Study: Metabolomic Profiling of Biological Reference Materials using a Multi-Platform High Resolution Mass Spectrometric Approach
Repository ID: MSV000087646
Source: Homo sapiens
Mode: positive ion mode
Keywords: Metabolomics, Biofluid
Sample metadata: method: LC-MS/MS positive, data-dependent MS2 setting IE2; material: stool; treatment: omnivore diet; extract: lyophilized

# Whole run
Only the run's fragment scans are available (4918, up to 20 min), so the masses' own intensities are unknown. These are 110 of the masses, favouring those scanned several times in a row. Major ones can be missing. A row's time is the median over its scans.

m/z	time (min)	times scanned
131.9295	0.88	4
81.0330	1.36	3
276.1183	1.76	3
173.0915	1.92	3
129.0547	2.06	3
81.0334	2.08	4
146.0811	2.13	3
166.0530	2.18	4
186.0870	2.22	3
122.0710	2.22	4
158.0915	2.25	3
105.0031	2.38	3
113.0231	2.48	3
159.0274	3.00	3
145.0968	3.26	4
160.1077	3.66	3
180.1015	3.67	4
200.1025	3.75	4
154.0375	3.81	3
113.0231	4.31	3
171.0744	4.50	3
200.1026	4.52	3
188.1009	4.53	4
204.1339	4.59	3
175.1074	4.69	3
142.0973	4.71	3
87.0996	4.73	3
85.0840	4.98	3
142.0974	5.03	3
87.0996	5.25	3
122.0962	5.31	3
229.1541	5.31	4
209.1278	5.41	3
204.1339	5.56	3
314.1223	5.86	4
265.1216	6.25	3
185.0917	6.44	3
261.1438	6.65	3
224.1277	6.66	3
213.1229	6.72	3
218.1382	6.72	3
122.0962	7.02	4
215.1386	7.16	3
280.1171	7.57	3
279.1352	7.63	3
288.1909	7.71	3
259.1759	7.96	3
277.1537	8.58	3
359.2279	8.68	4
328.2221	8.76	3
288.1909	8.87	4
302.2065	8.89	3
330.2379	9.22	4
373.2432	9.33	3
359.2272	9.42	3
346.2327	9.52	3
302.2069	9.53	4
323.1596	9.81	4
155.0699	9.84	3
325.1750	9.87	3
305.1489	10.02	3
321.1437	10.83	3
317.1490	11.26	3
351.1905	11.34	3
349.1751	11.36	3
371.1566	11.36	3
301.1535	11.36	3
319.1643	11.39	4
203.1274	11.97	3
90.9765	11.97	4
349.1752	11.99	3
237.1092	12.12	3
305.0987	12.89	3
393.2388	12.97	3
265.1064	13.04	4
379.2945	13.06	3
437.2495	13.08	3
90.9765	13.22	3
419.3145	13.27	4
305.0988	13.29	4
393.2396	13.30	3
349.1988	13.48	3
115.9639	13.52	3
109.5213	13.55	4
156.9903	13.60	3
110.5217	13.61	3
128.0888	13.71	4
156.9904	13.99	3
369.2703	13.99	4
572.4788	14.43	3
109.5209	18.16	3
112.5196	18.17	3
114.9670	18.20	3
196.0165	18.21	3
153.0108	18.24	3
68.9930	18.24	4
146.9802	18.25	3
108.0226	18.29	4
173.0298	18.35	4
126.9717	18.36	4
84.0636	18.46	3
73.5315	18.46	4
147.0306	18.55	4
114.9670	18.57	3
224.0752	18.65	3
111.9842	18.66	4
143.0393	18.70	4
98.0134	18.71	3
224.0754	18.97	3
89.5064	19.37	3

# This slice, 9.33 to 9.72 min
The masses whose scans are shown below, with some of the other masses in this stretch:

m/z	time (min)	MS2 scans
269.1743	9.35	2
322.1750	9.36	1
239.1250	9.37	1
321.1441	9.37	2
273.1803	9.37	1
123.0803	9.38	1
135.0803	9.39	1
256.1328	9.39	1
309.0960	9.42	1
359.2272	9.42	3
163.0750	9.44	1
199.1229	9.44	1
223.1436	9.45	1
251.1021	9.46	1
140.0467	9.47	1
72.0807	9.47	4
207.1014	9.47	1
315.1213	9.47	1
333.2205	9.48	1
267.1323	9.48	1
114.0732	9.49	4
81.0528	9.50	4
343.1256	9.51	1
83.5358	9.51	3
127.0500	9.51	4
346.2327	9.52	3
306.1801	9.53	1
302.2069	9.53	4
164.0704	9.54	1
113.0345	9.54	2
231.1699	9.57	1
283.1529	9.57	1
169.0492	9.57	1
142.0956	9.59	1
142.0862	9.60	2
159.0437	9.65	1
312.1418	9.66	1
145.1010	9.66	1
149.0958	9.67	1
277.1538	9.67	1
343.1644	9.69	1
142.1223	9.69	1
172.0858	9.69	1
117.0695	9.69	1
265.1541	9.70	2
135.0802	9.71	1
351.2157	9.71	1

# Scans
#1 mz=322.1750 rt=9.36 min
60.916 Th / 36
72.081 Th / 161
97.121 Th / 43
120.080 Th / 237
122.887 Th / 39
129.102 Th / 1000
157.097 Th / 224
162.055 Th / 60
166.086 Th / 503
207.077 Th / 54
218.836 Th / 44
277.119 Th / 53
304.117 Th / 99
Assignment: Likely formula C16H23N3O4 ([M+H]+, ion C16H24N3O4+). Confidence 0.97.
Annotated peaks: 277.119 C14H17N2O4+ | 207.077 C10H11N2O3+ | 166.086 C9H12NO2+ | 162.055 C9H8NO2+ | 157.097 C7H13N2O2+ | 129.102 C6H13N2O+ | 120.080 C8H10N+ | 72.081 C4H10N+

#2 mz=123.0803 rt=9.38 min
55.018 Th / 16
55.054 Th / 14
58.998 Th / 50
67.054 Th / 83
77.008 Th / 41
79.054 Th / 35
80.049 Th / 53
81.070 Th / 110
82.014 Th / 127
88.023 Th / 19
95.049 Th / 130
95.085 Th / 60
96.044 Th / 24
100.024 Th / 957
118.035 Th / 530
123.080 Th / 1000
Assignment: The ion is C8H11O+. Another ion of the same compound would help confirm this.

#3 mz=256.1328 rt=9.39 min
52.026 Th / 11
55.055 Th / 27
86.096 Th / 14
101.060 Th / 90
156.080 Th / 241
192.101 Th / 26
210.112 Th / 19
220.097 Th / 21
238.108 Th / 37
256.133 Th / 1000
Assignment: Likely formula C16H18NO2 ([M]+, ion C16H18NO2+). Confidence 0.91. Likely class: Pyridines and derivatives.
Chance of each structure for C16H18NO2 [M]+: O=C(O)CCCC[n+]1ccc(-c2ccccc2)cc1 (in silico): 0.17 | something else: 0.83
Annotated peaks: 256.133 C16H18NO2+ precursor | 192.101 C11H14NO2+ | 156.080 C11H10N+ | 101.060 C5H9O2+ | 86.096 C5H12N+ | 55.055 C4H7+

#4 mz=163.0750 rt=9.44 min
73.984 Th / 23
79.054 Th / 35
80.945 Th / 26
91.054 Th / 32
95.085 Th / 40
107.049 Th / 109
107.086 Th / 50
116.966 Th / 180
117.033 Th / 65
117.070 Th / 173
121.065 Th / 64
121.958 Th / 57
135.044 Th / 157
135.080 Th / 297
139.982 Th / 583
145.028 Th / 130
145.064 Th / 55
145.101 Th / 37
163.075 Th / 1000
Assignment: The ion is C10H11O2+.

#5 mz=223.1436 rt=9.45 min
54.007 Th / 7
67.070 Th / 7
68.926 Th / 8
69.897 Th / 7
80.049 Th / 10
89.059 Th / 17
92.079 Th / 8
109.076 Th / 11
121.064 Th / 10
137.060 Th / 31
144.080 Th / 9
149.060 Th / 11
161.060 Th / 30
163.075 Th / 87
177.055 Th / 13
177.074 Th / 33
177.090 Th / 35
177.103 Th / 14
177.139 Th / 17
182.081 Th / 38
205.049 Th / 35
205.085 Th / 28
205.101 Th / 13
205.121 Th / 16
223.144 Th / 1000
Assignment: The ion is C12H19N2O2+. Confidence 0.94.
Annotated peaks: 223.144 C12H19N2O2+ precursor | 177.139 C11H17N2+ | 177.090 C11H13O2+ | 163.075 C10H11O2+ | 149.060 C9H9O2+ | 144.080 C10H10N+ | 137.060 C8H9O2+ | 121.064 C8H9O+ | 109.076 C6H9N2+ | 80.049 C5H6N+

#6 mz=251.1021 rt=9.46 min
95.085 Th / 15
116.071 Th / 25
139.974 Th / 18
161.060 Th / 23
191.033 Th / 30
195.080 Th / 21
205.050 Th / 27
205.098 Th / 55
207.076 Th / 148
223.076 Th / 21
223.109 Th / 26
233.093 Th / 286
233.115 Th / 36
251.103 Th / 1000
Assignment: The ion is C12H15N2O4+. Another ion of the same compound would help confirm this.

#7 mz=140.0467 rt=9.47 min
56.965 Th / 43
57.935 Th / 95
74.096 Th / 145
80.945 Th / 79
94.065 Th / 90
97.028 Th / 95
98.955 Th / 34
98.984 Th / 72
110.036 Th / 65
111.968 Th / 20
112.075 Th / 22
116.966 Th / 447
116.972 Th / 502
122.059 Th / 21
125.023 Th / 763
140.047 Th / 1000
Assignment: Best ion formula, uncertain: C5H11KNO+. Another ion of the same compound would help confirm this.

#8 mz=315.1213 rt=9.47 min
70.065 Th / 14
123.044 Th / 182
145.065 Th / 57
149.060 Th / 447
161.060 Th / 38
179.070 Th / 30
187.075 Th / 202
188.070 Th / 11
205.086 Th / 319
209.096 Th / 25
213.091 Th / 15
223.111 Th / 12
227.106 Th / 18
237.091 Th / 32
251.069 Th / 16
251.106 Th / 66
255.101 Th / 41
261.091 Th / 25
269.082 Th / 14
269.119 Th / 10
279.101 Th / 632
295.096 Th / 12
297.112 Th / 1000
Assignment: Likely formula C18H18O5 ([M+H]+, ion C18H19O5+). Confidence 0.79.
Chance of each structure for C18H18O5 [M+H]+: 4-Hydroxyenterolactone, O=C1OCC(Cc2cccc(O)c2)C1Cc1ccc(O)c(O)c1: 0.14 | 4'-Hydroxyenterolactone, O=C1OCC(Cc2ccc(O)c(O)c2)C1Cc1cccc(O)c1: 0.11 | 5-Hydroxyenterolactone, O=C1OCC(Cc2cccc(O)c2)C1Cc1cc(O)cc(O)c1: 0.05 | 2'-Hydroxyenterolactone, O=C1OCC(Cc2cccc(O)c2O)C1Cc1cccc(O)c1: 0.05 | 2-Hydroxyenterolactone, O=C1OCC(Cc2cccc(O)c2)C1Cc1cccc(O)c1O: 0.04 | something else: 0.61
Annotated peaks: 297.112 C18H17O4+ | 279.101 C18H15O3+ | 255.101 C16H15O3+ | 251.106 C17H15O2+ | 205.086 C12H13O3+ | 187.075 C12H11O2+ | 149.060 C9H9O2+ | 145.065 C10H9O+ | 123.044 C7H7O2+

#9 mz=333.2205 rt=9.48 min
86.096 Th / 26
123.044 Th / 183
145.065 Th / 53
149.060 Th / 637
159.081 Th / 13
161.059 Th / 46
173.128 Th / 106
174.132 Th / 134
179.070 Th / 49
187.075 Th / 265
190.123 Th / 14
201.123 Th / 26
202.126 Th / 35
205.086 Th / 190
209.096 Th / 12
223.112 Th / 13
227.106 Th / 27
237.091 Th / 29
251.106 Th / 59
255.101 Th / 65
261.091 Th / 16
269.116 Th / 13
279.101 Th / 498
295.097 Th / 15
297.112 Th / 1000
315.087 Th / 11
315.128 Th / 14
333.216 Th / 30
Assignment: Best ion formula, uncertain: C15H30N3O5+. The selected precursor is its M+1 isotope peak.

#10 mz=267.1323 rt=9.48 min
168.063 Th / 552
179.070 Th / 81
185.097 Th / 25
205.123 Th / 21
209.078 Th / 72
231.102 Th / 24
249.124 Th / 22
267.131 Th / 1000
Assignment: Best ion formula, uncertain: C11H20N2NaO4+. Confidence 0.69.
Annotated peaks: 267.131 C11H20N2NaO4+ precursor | 209.078 C9H14NaO4+ | 179.070 C10H11O3+ | 168.063 C6H11NNaO3+

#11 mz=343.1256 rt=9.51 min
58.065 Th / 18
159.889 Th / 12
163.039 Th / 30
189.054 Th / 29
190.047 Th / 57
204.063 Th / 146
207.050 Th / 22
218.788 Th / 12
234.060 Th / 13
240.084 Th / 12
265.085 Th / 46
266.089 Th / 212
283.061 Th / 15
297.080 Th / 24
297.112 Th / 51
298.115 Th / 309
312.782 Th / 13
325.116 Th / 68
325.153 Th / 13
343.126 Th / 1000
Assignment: Best ion formula, uncertain: C16H20N2NaO5+. Another ion of the same compound would help confirm this. Confidence 0.59.
Annotated peaks: 343.126 C16H20N2NaO5+ precursor | 325.116 C16H18N2NaO4+ | 266.089 C12H14N2O5+• | 204.063 C9H11NNaO3+ | 190.047 C8H9NNaO3+ | 189.054 C11H9O3+ | 163.039 C9H7O3+ | 58.065 C3H8N+

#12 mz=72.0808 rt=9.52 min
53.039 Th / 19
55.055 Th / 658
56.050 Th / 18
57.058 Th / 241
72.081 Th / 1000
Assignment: Likely formula C4H9N ([M+H]+, ion C4H10N+). Confidence 0.92.
Chance of each structure: Pyrrolidine, C1CCNC1 as [M+H]+: 0.38 | 1-amino-2-methylpropan-2-ol, CC(C)(O)CN as [M+H-H2O]+: 0.05 | something else: 0.57
Annotated peaks: 72.081 C4H10N+ precursor | 55.055 C4H7+

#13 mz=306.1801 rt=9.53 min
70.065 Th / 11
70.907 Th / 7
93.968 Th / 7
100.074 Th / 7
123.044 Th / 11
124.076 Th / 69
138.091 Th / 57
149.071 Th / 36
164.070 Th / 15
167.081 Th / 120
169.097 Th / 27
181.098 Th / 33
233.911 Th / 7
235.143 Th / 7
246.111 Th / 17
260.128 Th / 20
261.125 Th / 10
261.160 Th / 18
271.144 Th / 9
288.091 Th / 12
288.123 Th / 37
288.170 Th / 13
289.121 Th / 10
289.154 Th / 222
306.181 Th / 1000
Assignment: The ion is C16H24N3O3+. Confidence 0.98.
Annotated peaks: 306.181 C16H24N3O3+ precursor | 289.154 C16H21N2O3+ | 288.170 C16H22N3O2+ | 271.144 C16H19N2O2+ | 261.160 C15H21N2O2+ | 260.128 C15H18NO3+ | 246.111 C14H16NO3+ | 181.098 C9H13N2O2+ | 169.097 C8H13N2O2+ | 167.081 C8H11N2O2+ | 164.070 C9H10NO2+ | 149.071 C8H9N2O+ | 138.091 C8H12NO+ | 124.076 C7H10NO+ | 123.044 C7H7O2+ | 70.065 C4H8N+

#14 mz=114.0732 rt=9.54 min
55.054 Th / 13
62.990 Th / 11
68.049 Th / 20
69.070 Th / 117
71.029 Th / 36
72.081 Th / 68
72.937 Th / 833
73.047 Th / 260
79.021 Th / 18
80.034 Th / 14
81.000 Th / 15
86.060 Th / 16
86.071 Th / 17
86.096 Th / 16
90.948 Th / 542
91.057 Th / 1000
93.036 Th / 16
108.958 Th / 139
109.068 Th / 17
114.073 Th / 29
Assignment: No formula scored well. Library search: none.

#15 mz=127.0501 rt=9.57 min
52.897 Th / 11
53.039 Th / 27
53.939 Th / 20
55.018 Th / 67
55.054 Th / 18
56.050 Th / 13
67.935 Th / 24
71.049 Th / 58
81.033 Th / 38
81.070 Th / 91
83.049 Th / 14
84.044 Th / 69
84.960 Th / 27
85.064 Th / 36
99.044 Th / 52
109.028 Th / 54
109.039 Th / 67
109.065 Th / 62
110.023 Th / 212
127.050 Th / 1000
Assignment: [M+H]+ of C5H6N2O2; a weak lead is Thymine, Cc1cnc(O)nc1O or something close to it. Confidence 0.67. Likely class: Diazines.
Chance of each structure for C5H6N2O2 [M+H]+: Thymine, Cc1cnc(O)nc1O: 0.41 | something else: 0.59
Annotated peaks: 127.050 C5H7N2O2+ precursor | 110.023 C5H4NO2+ | 109.039 C5H5N2O+ | 84.044 C4H6NO+ | 71.049 C4H7O+ | 56.050 C3H6N+ | 55.054 C4H7+ | 55.018 C3H3O+ | 53.039 C4H5+

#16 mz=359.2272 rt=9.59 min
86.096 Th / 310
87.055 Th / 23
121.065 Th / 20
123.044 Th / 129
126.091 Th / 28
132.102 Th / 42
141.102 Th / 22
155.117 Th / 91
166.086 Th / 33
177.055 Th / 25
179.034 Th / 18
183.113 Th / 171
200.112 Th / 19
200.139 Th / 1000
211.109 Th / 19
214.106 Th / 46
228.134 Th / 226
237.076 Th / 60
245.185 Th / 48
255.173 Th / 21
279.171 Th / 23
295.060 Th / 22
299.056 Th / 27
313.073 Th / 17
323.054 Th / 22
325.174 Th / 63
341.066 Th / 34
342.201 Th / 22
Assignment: [M+H]+ of C16H30N4O5; a weak lead is Asn-Leu-Ile, CCC(C)C(NC(=O)C(CC(C)C)NC(=O)C(N)CC(N)=O)C(=O)O or something close to it. Confidence 0.52. Likely class: Polypeptides.
Annotated peaks: 245.185 C12H25N2O3+ | 228.134 C10H18N3O3+ | 214.106 C10H16NO4+ | 200.139 C9H18N3O2+ | 183.113 C9H15N2O2+ | 155.117 C8H15N2O+ | 132.102 C6H14NO2+ | 123.044 C7H7O2+ | 86.096 C5H12N+

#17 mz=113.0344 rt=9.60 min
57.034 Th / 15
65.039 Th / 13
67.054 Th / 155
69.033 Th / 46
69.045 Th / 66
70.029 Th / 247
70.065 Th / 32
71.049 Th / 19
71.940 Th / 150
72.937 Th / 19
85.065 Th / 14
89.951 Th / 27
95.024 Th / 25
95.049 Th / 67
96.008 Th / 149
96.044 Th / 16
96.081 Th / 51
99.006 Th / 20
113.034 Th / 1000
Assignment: Tentatively Uracil, O=c1cc[nH]c(=O)[nH]1 (C4H4N2O2, [M+H]+).

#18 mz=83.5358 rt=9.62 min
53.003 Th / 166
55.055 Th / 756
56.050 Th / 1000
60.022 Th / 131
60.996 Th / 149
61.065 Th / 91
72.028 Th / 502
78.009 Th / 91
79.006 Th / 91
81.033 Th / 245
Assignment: No formula scored well. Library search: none.

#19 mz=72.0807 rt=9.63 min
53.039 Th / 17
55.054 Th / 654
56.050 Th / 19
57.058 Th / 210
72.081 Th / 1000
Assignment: The ion is C4H10N+. Confidence 1.00.
Annotated peaks: 72.081 C4H10N+ precursor | 55.054 C4H7+

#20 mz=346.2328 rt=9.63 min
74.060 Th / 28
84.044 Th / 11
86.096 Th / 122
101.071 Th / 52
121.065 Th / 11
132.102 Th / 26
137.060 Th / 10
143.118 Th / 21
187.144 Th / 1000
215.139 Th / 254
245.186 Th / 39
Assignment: [M+H]+ of C16H31N3O5; a weak lead is Thr-Ile-Leu, CCC(C)C(NC(=O)C(N)C(C)O)C(=O)NC(CC(C)C)C(=O)O or something close to it. Confidence 0.51. Likely class: Polypeptides.
Chance of each structure for C16H31N3O5 [M+H]+: Thr-Ile-Leu, CCC(C)C(NC(=O)C(N)C(C)O)C(=O)NC(CC(C)C)C(=O)O: 0.09 | Thr-Ile-Ile, CCC(C)C(NC(=O)C(NC(=O)C(N)C(C)O)C(C)CC)C(=O)O: 0.05 | Thr-Leu-Leu, CC(C)CC(NC(=O)C(CC(C)C)NC(=O)C(N)C(C)O)C(=O)O: 0.05 | Thr-Leu-Ile, CCC(C)C(NC(=O)C(CC(C)C)NC(=O)C(N)C(C)O)C(=O)O: 0.04 | something else: 0.77
Annotated peaks: 215.139 C10H19N2O3+ | 187.144 C9H19N2O2+ | 101.071 C4H9N2O+ | 86.096 C5H12N+

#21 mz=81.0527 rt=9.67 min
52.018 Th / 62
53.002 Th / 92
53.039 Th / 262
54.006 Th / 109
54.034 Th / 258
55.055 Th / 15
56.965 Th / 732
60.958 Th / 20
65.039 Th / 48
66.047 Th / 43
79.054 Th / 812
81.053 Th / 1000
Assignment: No formula scored well. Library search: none.

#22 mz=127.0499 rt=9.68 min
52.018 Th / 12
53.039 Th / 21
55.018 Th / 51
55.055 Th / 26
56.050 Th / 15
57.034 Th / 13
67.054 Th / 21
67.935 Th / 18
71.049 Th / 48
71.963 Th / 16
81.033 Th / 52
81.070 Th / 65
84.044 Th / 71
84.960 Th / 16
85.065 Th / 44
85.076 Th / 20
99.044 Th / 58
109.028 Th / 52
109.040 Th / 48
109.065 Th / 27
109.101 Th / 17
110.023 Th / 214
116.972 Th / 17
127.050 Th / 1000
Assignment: [M+H]+ of C5H6N2O2, probably Thymine, Cc1cnc(O)nc1O. Confidence 0.86. Likely class: Diazines.
Chance of each structure for C5H6N2O2 [M+H]+: Thymine, Cc1cnc(O)nc1O: 0.86 | something else: 0.14
Annotated peaks: 127.050 C5H7N2O2+ precursor | 110.023 C5H4NO2+ | 109.040 C5H5N2O+ | 84.044 C4H6NO+ | 71.049 C4H7O+ | 57.034 C3H5O+ | 56.050 C3H6N+ | 55.055 C4H7+ | 55.018 C3H3O+ | 53.039 C4H5+ | 52.018 C3H2N+

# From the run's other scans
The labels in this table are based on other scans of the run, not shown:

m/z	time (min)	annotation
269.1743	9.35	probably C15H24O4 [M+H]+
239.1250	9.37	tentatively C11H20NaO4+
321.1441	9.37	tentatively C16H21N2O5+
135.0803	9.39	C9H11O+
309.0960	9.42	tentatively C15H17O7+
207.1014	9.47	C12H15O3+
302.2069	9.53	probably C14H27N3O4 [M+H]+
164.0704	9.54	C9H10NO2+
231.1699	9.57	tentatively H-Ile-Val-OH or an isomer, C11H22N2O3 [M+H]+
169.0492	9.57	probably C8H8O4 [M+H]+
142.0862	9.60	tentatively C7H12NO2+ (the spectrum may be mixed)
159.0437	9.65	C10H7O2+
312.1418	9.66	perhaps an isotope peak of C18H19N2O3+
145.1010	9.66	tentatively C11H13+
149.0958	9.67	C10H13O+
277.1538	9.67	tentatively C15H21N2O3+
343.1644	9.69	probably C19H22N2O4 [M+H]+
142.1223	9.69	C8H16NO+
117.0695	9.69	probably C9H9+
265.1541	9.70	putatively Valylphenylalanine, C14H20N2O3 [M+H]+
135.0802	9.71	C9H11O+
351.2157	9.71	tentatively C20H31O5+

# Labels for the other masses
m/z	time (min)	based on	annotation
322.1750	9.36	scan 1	probably C16H23N3O4 [M+H]+
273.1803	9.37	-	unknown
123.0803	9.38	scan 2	probably C8H11O+
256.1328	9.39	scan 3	probably C16H18NO2 [M]+
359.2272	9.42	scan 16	tentatively Asn-Leu-Ile or an isomer, C16H30N4O5 [M+H]+
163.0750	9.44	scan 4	probably C10H11O2+
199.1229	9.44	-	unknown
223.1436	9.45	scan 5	C12H19N2O2+
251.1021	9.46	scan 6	probably C12H15N2O4+
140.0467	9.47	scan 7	tentatively C5H11KNO+
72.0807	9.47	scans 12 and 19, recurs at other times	probably C4H9N [M+H]+ (perhaps background, or a peak's tail)
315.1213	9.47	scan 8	probably C18H18O5 [M+H]+
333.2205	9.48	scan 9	perhaps an isotope peak of C15H30N3O5+
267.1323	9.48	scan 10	tentatively C11H20N2NaO4+
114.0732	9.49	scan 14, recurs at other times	unknown (perhaps background, or a peak's tail)
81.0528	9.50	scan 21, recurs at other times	unknown (perhaps background, or a peak's tail)
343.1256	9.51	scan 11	tentatively C16H20N2NaO5+
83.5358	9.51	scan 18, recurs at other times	unknown (perhaps background, or a peak's tail)
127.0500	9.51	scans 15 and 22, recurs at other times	likely Thymine, C5H6N2O2 [M+H]+ (perhaps background, or a peak's tail)
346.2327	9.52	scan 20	tentatively Thr-Ile-Leu or an isomer, C16H31N3O5 [M+H]+
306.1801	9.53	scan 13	C16H24N3O3+
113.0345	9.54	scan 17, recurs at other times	tentatively Uracil, C4H4N2O2 [M+H]+ (perhaps background, or a peak's tail)
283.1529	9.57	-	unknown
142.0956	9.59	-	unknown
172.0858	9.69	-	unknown